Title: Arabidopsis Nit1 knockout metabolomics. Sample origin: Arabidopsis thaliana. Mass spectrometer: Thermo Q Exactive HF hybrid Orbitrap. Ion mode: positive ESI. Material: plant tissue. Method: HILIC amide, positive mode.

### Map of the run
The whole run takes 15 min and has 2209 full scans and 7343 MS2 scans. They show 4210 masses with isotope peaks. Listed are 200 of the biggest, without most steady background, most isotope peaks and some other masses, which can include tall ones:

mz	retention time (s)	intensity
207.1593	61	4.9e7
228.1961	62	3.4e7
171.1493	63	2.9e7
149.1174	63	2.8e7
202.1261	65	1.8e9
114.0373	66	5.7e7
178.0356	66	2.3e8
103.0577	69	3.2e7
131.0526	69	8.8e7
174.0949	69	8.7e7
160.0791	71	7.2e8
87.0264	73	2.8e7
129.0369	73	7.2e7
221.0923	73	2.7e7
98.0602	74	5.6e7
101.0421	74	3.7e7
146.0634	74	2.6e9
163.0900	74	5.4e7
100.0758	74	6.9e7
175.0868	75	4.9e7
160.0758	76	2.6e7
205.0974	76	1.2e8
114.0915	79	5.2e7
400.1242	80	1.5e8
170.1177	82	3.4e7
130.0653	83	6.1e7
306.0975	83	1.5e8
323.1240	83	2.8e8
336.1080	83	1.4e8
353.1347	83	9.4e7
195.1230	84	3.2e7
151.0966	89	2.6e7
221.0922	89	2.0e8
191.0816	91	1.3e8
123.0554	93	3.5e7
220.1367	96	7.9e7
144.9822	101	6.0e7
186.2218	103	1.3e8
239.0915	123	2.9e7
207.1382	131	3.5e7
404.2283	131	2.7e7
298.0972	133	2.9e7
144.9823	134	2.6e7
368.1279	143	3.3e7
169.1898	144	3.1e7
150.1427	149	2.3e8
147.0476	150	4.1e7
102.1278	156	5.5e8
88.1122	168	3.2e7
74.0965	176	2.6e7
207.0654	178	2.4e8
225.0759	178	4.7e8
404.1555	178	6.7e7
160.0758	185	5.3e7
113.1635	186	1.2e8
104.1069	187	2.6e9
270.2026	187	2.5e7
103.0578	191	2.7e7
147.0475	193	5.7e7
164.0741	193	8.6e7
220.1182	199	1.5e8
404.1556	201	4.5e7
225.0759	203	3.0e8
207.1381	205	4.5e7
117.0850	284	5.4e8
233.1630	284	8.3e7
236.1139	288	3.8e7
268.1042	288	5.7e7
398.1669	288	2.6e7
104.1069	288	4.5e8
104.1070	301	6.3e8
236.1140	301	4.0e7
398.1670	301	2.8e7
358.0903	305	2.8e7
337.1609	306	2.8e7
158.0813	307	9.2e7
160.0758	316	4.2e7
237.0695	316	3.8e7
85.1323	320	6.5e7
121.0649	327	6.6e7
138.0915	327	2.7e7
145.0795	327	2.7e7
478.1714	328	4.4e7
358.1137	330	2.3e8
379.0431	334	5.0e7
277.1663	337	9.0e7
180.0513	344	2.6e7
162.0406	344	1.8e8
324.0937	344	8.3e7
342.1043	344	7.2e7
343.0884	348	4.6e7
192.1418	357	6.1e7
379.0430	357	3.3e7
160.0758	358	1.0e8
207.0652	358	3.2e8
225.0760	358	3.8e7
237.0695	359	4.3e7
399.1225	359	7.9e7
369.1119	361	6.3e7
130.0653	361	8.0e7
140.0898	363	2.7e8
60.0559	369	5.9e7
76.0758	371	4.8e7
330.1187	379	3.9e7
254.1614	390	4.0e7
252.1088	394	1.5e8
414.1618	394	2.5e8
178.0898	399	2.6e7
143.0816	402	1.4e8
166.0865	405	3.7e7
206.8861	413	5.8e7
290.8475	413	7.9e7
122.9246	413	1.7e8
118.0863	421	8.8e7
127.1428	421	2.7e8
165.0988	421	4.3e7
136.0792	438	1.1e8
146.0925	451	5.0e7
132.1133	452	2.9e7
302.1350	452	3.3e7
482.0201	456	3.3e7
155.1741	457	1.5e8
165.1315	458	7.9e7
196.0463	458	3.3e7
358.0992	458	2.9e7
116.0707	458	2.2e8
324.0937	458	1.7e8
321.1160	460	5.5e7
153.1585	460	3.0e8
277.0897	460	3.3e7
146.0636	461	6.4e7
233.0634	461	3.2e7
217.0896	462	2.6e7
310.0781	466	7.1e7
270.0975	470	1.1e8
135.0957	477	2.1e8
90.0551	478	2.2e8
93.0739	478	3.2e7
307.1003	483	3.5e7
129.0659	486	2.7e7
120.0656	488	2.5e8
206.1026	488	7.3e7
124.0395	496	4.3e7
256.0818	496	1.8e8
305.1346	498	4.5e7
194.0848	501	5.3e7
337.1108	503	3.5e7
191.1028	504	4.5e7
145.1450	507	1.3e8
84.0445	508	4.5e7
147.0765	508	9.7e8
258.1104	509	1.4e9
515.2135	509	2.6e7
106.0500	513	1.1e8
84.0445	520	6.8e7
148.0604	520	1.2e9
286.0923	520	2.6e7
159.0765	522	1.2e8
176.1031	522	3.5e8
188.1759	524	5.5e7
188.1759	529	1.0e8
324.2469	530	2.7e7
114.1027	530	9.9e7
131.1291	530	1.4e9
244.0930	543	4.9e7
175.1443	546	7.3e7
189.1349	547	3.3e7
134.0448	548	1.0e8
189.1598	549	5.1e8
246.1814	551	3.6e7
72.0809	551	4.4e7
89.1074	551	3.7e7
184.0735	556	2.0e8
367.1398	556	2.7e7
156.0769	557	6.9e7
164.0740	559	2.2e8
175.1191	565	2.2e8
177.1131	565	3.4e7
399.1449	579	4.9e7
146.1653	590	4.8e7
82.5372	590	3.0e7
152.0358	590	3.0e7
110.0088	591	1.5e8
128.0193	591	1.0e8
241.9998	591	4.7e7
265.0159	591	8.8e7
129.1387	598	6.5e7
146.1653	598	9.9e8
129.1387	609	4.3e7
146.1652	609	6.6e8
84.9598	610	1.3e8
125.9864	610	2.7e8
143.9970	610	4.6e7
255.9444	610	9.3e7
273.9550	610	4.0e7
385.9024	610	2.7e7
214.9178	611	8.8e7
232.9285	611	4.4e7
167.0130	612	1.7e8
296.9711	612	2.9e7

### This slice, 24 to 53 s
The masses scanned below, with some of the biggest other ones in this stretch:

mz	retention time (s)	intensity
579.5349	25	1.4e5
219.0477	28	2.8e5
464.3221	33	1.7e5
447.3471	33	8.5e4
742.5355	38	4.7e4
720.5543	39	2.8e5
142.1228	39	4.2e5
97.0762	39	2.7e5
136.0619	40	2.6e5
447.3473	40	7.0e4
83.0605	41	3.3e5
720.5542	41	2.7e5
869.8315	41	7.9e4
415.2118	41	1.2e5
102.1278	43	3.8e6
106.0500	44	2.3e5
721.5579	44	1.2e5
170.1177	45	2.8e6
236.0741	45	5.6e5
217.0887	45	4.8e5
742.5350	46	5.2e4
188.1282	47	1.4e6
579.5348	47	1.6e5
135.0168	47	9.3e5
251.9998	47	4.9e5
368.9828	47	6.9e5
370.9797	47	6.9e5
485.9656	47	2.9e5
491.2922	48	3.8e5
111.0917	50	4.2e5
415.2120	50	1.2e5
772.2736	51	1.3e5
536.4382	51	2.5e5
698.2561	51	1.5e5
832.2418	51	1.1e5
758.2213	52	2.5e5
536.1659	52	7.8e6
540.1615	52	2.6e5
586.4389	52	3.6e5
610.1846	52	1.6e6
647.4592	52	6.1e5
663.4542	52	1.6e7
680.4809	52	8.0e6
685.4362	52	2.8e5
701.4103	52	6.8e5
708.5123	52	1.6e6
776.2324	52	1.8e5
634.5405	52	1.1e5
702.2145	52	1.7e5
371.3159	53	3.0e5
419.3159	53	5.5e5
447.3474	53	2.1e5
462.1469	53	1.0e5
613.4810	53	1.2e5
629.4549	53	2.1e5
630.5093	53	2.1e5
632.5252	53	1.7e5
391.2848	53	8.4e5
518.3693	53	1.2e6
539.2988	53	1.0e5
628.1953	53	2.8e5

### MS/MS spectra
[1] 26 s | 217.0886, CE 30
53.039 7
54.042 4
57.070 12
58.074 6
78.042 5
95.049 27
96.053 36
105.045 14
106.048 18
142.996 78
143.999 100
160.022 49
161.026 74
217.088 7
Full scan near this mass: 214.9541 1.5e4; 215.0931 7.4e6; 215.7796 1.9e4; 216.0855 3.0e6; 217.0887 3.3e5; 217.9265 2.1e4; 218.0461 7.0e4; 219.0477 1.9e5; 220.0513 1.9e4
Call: Probably not a sample metabolite as such: magnesium adduct ion, MgC4H16N3O4Na+. Confidence 0.55.

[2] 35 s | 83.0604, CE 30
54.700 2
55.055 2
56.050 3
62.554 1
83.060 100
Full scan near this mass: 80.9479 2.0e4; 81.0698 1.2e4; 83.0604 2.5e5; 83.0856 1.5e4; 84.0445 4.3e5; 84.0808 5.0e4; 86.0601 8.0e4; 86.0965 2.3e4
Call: C4H7N2+; most likely C4H6N2 as [M+H]+. No structure assigned.

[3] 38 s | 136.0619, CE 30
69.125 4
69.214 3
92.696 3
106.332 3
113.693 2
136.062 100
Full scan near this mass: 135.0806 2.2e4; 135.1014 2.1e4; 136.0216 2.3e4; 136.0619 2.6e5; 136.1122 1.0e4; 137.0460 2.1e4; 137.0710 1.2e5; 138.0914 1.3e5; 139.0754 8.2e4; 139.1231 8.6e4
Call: Ion formula probably C5H6N5+. This scan alone may not settle the call.

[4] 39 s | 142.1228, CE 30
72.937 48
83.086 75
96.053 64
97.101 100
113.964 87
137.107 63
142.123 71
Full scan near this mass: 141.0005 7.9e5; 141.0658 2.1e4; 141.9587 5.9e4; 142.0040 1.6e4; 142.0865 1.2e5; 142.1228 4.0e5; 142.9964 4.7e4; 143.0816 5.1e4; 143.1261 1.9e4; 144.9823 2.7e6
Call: Fragment formulas: 97.101 C7H13+, 83.086 C6H11+. Ion formula C8H16NO+; adduct and structure open.

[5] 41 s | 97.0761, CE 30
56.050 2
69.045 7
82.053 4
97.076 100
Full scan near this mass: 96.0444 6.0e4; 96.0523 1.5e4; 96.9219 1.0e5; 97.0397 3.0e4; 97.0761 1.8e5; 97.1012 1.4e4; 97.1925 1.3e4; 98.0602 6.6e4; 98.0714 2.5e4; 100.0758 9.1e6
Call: Fragments: 69.045 C3H5N2+, 56.050 C3H6N+. Ion formula C5H9N2+; adduct and structure open. Confidence 1.00.
Structure candidates, most likely first: 2-ethyl-1H-imidazole, CCc1ncc[nH]1 as [M+H]+, p=25%; 1,3-dimethylimidazolium, Cn1cc[n+](C)c1 as [M]+, p=6%; something else, p=69%

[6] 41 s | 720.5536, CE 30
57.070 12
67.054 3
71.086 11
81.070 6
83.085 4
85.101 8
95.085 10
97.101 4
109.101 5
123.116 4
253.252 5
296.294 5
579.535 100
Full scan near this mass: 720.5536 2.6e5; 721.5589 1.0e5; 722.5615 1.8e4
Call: Peaks explained: 579.535 C37H71O4+, 57.070 C4H9+. Level 3: PE 34:0 | C39H78NO8P | [M+H]+.

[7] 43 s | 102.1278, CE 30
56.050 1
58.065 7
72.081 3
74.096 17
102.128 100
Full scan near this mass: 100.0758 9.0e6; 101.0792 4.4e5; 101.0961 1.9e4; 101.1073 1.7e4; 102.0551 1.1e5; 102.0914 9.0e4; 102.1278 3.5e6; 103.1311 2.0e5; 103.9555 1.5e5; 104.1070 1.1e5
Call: Fragments: 74.096 C4H12N+, 72.081 C4H10N+, 58.065 C3H8N+. C6H16N+; most likely C6H15N as [M+H]+. No structure assigned. Confidence 0.92. Class: Organonitrogen compounds.
Structure candidates for C6H15N [M+H]+, most likely first: Triethylamine, CCN(CC)CC, p=45%; something else, p=55%

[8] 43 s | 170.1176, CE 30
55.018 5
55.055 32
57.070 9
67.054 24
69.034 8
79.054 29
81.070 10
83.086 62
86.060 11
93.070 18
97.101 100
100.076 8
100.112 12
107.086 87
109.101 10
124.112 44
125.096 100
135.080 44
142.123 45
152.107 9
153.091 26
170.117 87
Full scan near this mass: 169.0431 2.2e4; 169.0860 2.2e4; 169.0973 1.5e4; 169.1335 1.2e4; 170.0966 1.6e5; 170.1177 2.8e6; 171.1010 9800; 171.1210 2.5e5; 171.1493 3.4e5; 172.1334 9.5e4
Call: Fragments: 142.123 C8H16NO+, 135.080 C9H11O+, 125.096 C8H13O+, 107.086 C8H11+, 97.101 C7H13+, 83.086 C6H11+. Ion formula C9H16NO2+; adduct and structure open. Confidence 1.00.

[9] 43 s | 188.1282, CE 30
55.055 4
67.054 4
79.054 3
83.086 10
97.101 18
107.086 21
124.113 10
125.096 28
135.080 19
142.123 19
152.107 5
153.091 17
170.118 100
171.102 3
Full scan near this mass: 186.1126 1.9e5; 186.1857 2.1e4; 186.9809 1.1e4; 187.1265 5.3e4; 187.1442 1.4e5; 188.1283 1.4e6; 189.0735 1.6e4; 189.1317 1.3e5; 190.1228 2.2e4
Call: Assigned product ions: 170.118 C9H16NO2+, 135.080 C9H11O+, 125.096 C8H13O+, 107.086 C8H11+. C9H18NO3+; most likely C9H17NO3 as [M+H]+. No structure assigned. Confidence 0.98. Class: Fatty Acyls.
Structure candidates for C9H17NO3 [M+H]+, most likely first: 9-amino-9-oxononanoic acid, NC(=O)CCCCCCCC(=O)O, p=35%; 8-amino-7-oxononanoic acid, CC(N)C(=O)CCCCCC(=O)O, p=7%; 8-amino-2-methyl-8-oxooctanoic acid, CC(CCCCCC(N)=O)C(=O)O, p=5%; something else, p=53%

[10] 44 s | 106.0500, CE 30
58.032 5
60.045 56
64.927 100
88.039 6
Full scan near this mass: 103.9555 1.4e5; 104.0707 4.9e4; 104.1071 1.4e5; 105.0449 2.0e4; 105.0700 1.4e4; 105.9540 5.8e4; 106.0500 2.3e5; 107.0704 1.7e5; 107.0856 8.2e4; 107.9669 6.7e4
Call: Ion formula C3H8NO3+; adduct and structure open. This scan alone may not settle the call. Some main peaks are unassigned, so the spectrum may be mixed.

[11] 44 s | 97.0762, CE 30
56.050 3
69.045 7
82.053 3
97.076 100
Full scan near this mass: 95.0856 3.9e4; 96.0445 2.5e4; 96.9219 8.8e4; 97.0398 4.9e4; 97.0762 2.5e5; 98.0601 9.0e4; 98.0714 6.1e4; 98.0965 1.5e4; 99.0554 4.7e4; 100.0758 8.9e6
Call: Fragment formulas: 69.045 C3H5N2+, 56.050 C3H6N+. Ion formula C5H9N2+; adduct and structure open. Confidence 1.00.

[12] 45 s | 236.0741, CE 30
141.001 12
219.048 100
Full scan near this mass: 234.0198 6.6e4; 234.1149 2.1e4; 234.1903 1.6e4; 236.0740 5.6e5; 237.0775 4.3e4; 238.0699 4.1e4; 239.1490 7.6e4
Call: Assigned ions: 219.048 C12H11O2S+, 141.001 C6H5O2S+. Best structure, with high confidence: Diphenylsulfone, O=S(=O)(c1ccccc1)c1ccccc1 (C12H10O2S, [M+NH4]+). Confidence 0.95. Class: Benzene and substituted derivatives.
Structure candidates for C12H10O2S [M+NH4]+, most likely first: Diphenylsulfone, O=S(=O)(c1ccccc1)c1ccccc1, p=95%; something else, p=5%

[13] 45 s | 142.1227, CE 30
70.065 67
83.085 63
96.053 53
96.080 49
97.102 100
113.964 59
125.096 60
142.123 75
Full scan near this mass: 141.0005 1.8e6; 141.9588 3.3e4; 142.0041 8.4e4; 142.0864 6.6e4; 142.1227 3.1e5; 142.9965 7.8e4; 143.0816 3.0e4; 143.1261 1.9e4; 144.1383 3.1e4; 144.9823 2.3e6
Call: Assigned ions: 125.096 C8H13O+, 97.102 C7H13+, 83.085 C6H11+, 70.065 C4H8N+. Ion formula C8H16NO+; adduct and structure open. Confidence 1.00.
Structure candidates for C8H17NO2 [M+H-H2O]+, most likely first: Pregabalin, CC(C)CC(CN)CC(=O)O, p=18%; 3-aminooctanoic acid, CCCCCC(N)CC(=O)O, p=3%; something else, p=79%

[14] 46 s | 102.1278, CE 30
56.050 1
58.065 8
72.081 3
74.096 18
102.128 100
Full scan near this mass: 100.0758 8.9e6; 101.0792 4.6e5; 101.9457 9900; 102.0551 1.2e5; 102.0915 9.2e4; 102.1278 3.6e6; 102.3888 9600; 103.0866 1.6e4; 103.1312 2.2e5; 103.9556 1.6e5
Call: Assigned product ions: 74.096 C4H12N+, 72.081 C4H10N+, 58.065 C3H8N+. C6H16N+; most likely C6H15N as [M+H]+. No structure assigned. Confidence 0.92. Class: Organonitrogen compounds.
Structure candidates for C6H15N [M+H]+, most likely first: Triethylamine, CCN(CC)CC, p=45%; something else, p=55%

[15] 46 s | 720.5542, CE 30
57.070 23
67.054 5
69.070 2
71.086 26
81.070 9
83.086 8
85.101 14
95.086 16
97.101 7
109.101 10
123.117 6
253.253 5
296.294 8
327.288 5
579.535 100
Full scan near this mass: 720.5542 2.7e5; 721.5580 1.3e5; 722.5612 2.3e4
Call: Assigned ions: 579.535 C37H71O4+, 71.086 C5H11+. Level 3: PE 34:0 | C39H78NO8P | [M+H]+.

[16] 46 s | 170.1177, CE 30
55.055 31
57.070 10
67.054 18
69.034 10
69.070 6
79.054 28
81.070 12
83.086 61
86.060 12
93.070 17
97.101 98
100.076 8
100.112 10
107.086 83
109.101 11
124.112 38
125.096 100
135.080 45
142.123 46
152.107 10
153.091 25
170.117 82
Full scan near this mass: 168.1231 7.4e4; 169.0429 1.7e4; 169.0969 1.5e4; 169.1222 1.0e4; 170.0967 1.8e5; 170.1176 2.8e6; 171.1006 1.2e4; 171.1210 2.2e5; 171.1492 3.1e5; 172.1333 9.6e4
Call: Assigned product ions: 142.123 C8H16NO+, 135.080 C9H11O+, 125.096 C8H13O+, 107.086 C8H11+, 97.101 C7H13+, 83.086 C6H11+. Ion formula C9H16NO2+; adduct and structure open. Confidence 1.00.

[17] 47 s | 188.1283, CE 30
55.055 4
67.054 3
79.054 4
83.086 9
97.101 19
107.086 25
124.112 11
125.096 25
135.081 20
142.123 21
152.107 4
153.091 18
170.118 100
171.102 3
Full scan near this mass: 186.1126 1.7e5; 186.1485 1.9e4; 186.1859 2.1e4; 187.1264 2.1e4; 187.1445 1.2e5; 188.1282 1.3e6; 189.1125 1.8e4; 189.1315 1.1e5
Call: Peaks explained: 170.118 C9H16NO2+, 142.123 C8H16NO+, 125.096 C8H13O+, 107.086 C8H11+. C9H18NO3+; most likely C9H17NO3 as [M+H]+. No structure assigned. Confidence 0.98. Class: Fatty Acyls.
Structure candidates for C9H17NO3 [M+H]+, most likely first: 9-amino-9-oxononanoic acid, NC(=O)CCCCCCCC(=O)O, p=35%; 8-amino-7-oxononanoic acid, CC(N)C(=O)CCCCCC(=O)O, p=7%; 8-amino-2-methyl-8-oxooctanoic acid, CC(CCCCCC(N)=O)C(=O)O, p=5%; something else, p=53%

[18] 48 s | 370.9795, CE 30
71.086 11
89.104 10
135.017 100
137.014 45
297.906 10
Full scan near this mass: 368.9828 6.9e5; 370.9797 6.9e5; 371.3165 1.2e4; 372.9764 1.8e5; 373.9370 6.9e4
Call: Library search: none. Candidate ion formulas, none certain: C7H9N4O10P2+, score 0.12. Low-mass fragments fit 71.086 C5H11+.

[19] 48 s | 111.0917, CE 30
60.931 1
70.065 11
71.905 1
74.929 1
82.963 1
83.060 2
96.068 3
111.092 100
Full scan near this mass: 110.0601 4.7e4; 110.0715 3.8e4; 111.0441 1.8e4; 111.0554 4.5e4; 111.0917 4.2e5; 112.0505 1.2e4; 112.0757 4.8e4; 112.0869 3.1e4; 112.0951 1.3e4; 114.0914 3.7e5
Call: Fragment formulas: 83.060 C4H7N2+, 70.065 C4H8N+. Ion formula C6H11N2+; adduct and structure open. Confidence 1.00.

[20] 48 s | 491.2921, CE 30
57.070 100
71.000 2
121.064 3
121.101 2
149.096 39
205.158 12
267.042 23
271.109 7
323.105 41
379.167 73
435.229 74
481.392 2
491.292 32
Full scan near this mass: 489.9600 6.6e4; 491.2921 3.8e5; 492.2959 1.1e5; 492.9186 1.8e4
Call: Peaks explained: 435.229 C24H36O5P+, 379.167 C20H28O5P+, 323.105 C16H20O5P+, 267.042 C12H12O5P+, 149.096 C10H13O+, 57.070 C4H9+. C28H44O5P+; most likely C28H43O5P as [M+H]+. No structure assigned. Confidence 0.97.

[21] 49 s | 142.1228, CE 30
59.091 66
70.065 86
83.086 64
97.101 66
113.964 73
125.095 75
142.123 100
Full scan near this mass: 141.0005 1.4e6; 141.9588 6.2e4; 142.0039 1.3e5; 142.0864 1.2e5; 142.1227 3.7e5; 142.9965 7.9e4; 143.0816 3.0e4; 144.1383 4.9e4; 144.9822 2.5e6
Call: Fragment formulas: 97.101 C7H13+, 83.086 C6H11+, 70.065 C4H8N+. Ion formula C8H16NO+; adduct and structure open. Confidence 0.99.
Structure candidates for C8H17NO2 [M+H-H2O]+, most likely first: Pregabalin, CC(C)CC(CN)CC(=O)O, p=14%; something else, p=86%

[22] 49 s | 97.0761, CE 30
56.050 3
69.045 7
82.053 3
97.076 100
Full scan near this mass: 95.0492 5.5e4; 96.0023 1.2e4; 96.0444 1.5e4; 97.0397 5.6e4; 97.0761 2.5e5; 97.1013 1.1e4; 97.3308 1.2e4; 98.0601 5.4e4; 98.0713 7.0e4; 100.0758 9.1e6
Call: Ion formula C5H9N2+; adduct and structure open. Confidence 1.00.

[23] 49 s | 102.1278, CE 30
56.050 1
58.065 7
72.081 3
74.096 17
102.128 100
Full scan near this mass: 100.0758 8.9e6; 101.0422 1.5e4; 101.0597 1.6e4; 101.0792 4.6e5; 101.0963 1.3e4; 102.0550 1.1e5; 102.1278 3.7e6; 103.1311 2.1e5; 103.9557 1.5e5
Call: Fragment formulas: 74.096 C4H12N+, 72.081 C4H10N+, 58.065 C3H8N+. C6H16N+; most likely C6H15N as [M+H]+. No structure assigned. Confidence 0.92. Class: Organonitrogen compounds.
Structure candidates for C6H15N [M+H]+, most likely first: Triethylamine, CCN(CC)CC, p=45%; something else, p=55%

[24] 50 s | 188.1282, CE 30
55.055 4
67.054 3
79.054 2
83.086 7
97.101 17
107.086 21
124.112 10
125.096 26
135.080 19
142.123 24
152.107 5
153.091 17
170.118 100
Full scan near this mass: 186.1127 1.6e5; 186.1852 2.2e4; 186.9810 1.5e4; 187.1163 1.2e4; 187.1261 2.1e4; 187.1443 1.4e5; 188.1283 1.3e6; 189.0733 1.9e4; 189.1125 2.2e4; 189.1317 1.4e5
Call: Peaks explained: 170.118 C9H16NO2+, 142.123 C8H16NO+, 135.080 C9H11O+, 125.096 C8H13O+, 107.086 C8H11+, 97.101 C7H13+. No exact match. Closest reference: Azelaic acid, O=C(O)CCCCCCCC(=O)O ([M+H]+ 189.1121), shifted by -0.9840 (+HN -O). That gives C9H17NO3 ([M+H]+). Most simply O replaced by NH (such as acid to amide), position undetermined. The scaffold is a hypothesis.

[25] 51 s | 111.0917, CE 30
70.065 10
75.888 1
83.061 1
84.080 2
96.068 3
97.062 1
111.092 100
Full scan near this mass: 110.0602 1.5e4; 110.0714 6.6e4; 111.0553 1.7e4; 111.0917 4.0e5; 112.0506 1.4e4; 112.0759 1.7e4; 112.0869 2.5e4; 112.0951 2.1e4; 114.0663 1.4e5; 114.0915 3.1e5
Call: Assigned product ions: 84.080 C5H10N+, 83.061 C4H7N2+, 70.065 C4H8N+. Ion formula C6H11N2+; adduct and structure open. Confidence 0.99.

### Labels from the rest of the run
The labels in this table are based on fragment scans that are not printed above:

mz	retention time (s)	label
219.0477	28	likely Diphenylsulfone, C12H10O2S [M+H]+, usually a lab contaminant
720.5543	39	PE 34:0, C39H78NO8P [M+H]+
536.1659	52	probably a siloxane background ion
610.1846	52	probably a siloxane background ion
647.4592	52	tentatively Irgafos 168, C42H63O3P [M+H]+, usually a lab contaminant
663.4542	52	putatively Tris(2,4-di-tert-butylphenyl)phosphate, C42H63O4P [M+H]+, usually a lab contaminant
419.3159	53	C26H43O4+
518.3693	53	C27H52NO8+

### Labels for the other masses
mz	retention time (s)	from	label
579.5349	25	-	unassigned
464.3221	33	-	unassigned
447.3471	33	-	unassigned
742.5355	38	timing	probably [M+Na]+ of the molecule that gives 720.5542 (PE 34:0)
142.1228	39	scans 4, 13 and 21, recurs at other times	probably C8H16NO+ (perhaps background, or a peak's tail)
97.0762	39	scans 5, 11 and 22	C5H9N2+
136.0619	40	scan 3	tentatively C5H6N5+
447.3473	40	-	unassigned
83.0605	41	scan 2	probably C4H6N2 [M+H]+
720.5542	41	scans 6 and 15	PE 34:0, C39H78NO8P [M+H]+
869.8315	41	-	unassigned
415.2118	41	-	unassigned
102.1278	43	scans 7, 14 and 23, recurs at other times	probably C6H15N [M+H]+ (perhaps background, or a peak's tail)
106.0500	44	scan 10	probably C3H8NO3+ (the spectrum may be mixed)
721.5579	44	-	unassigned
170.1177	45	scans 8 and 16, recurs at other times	C9H16NO2+ (perhaps background, or a peak's tail)
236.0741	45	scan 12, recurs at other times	Diphenylsulfone, C12H10O2S [M+NH4]+, usually a lab contaminant (perhaps background, or a peak's tail)
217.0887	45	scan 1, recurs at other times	probably a magnesium adduct ion (perhaps background, or a peak's tail)
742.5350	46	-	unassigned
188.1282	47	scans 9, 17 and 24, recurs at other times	probably C9H17NO3 [M+H]+ (perhaps background, or a peak's tail)
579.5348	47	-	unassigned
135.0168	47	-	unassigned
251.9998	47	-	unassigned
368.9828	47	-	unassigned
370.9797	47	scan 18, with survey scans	probably an isotope peak of 368.9828
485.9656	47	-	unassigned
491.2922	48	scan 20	probably C28H43O5P [M+H]+
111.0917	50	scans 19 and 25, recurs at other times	C6H11N2+ (perhaps background, or a peak's tail)
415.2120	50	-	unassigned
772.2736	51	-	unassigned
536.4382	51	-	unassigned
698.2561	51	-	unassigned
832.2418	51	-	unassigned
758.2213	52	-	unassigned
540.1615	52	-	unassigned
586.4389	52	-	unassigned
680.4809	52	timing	probably [M+NH4]+ of the molecule that gives 663.4542 (putatively Tris(2,4-di-tert-butylphenyl)phosphate), usually a lab contaminant
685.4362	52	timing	probably [M+Na]+ of the molecule that gives 663.4542 (putatively Tris(2,4-di-tert-butylphenyl)phosphate), usually a lab contaminant
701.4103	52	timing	probably [M+K]+ of the molecule that gives 663.4542 (putatively Tris(2,4-di-tert-butylphenyl)phosphate), usually a lab contaminant
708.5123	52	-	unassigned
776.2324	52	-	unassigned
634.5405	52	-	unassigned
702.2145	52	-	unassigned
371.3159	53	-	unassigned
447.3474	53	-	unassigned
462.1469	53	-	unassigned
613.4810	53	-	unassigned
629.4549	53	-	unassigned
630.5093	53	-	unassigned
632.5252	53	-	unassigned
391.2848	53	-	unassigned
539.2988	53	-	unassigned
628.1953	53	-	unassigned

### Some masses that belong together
- At 41 s, 2 masses probably come from one molecule, PE 34:0 (C39H78NO8P): 720.5542 [M+H]+ and 742.5355 [M+Na]+.
- At 52 s, 4 masses probably come from one molecule, putatively Tris(2,4-di-tert-butylphenyl)phosphate (C42H63O4P), usually a lab contaminant: 663.4542 [M+H]+, 685.4362 [M+Na]+, 680.4809 [M+NH4]+ and 701.4103 [M+K]+.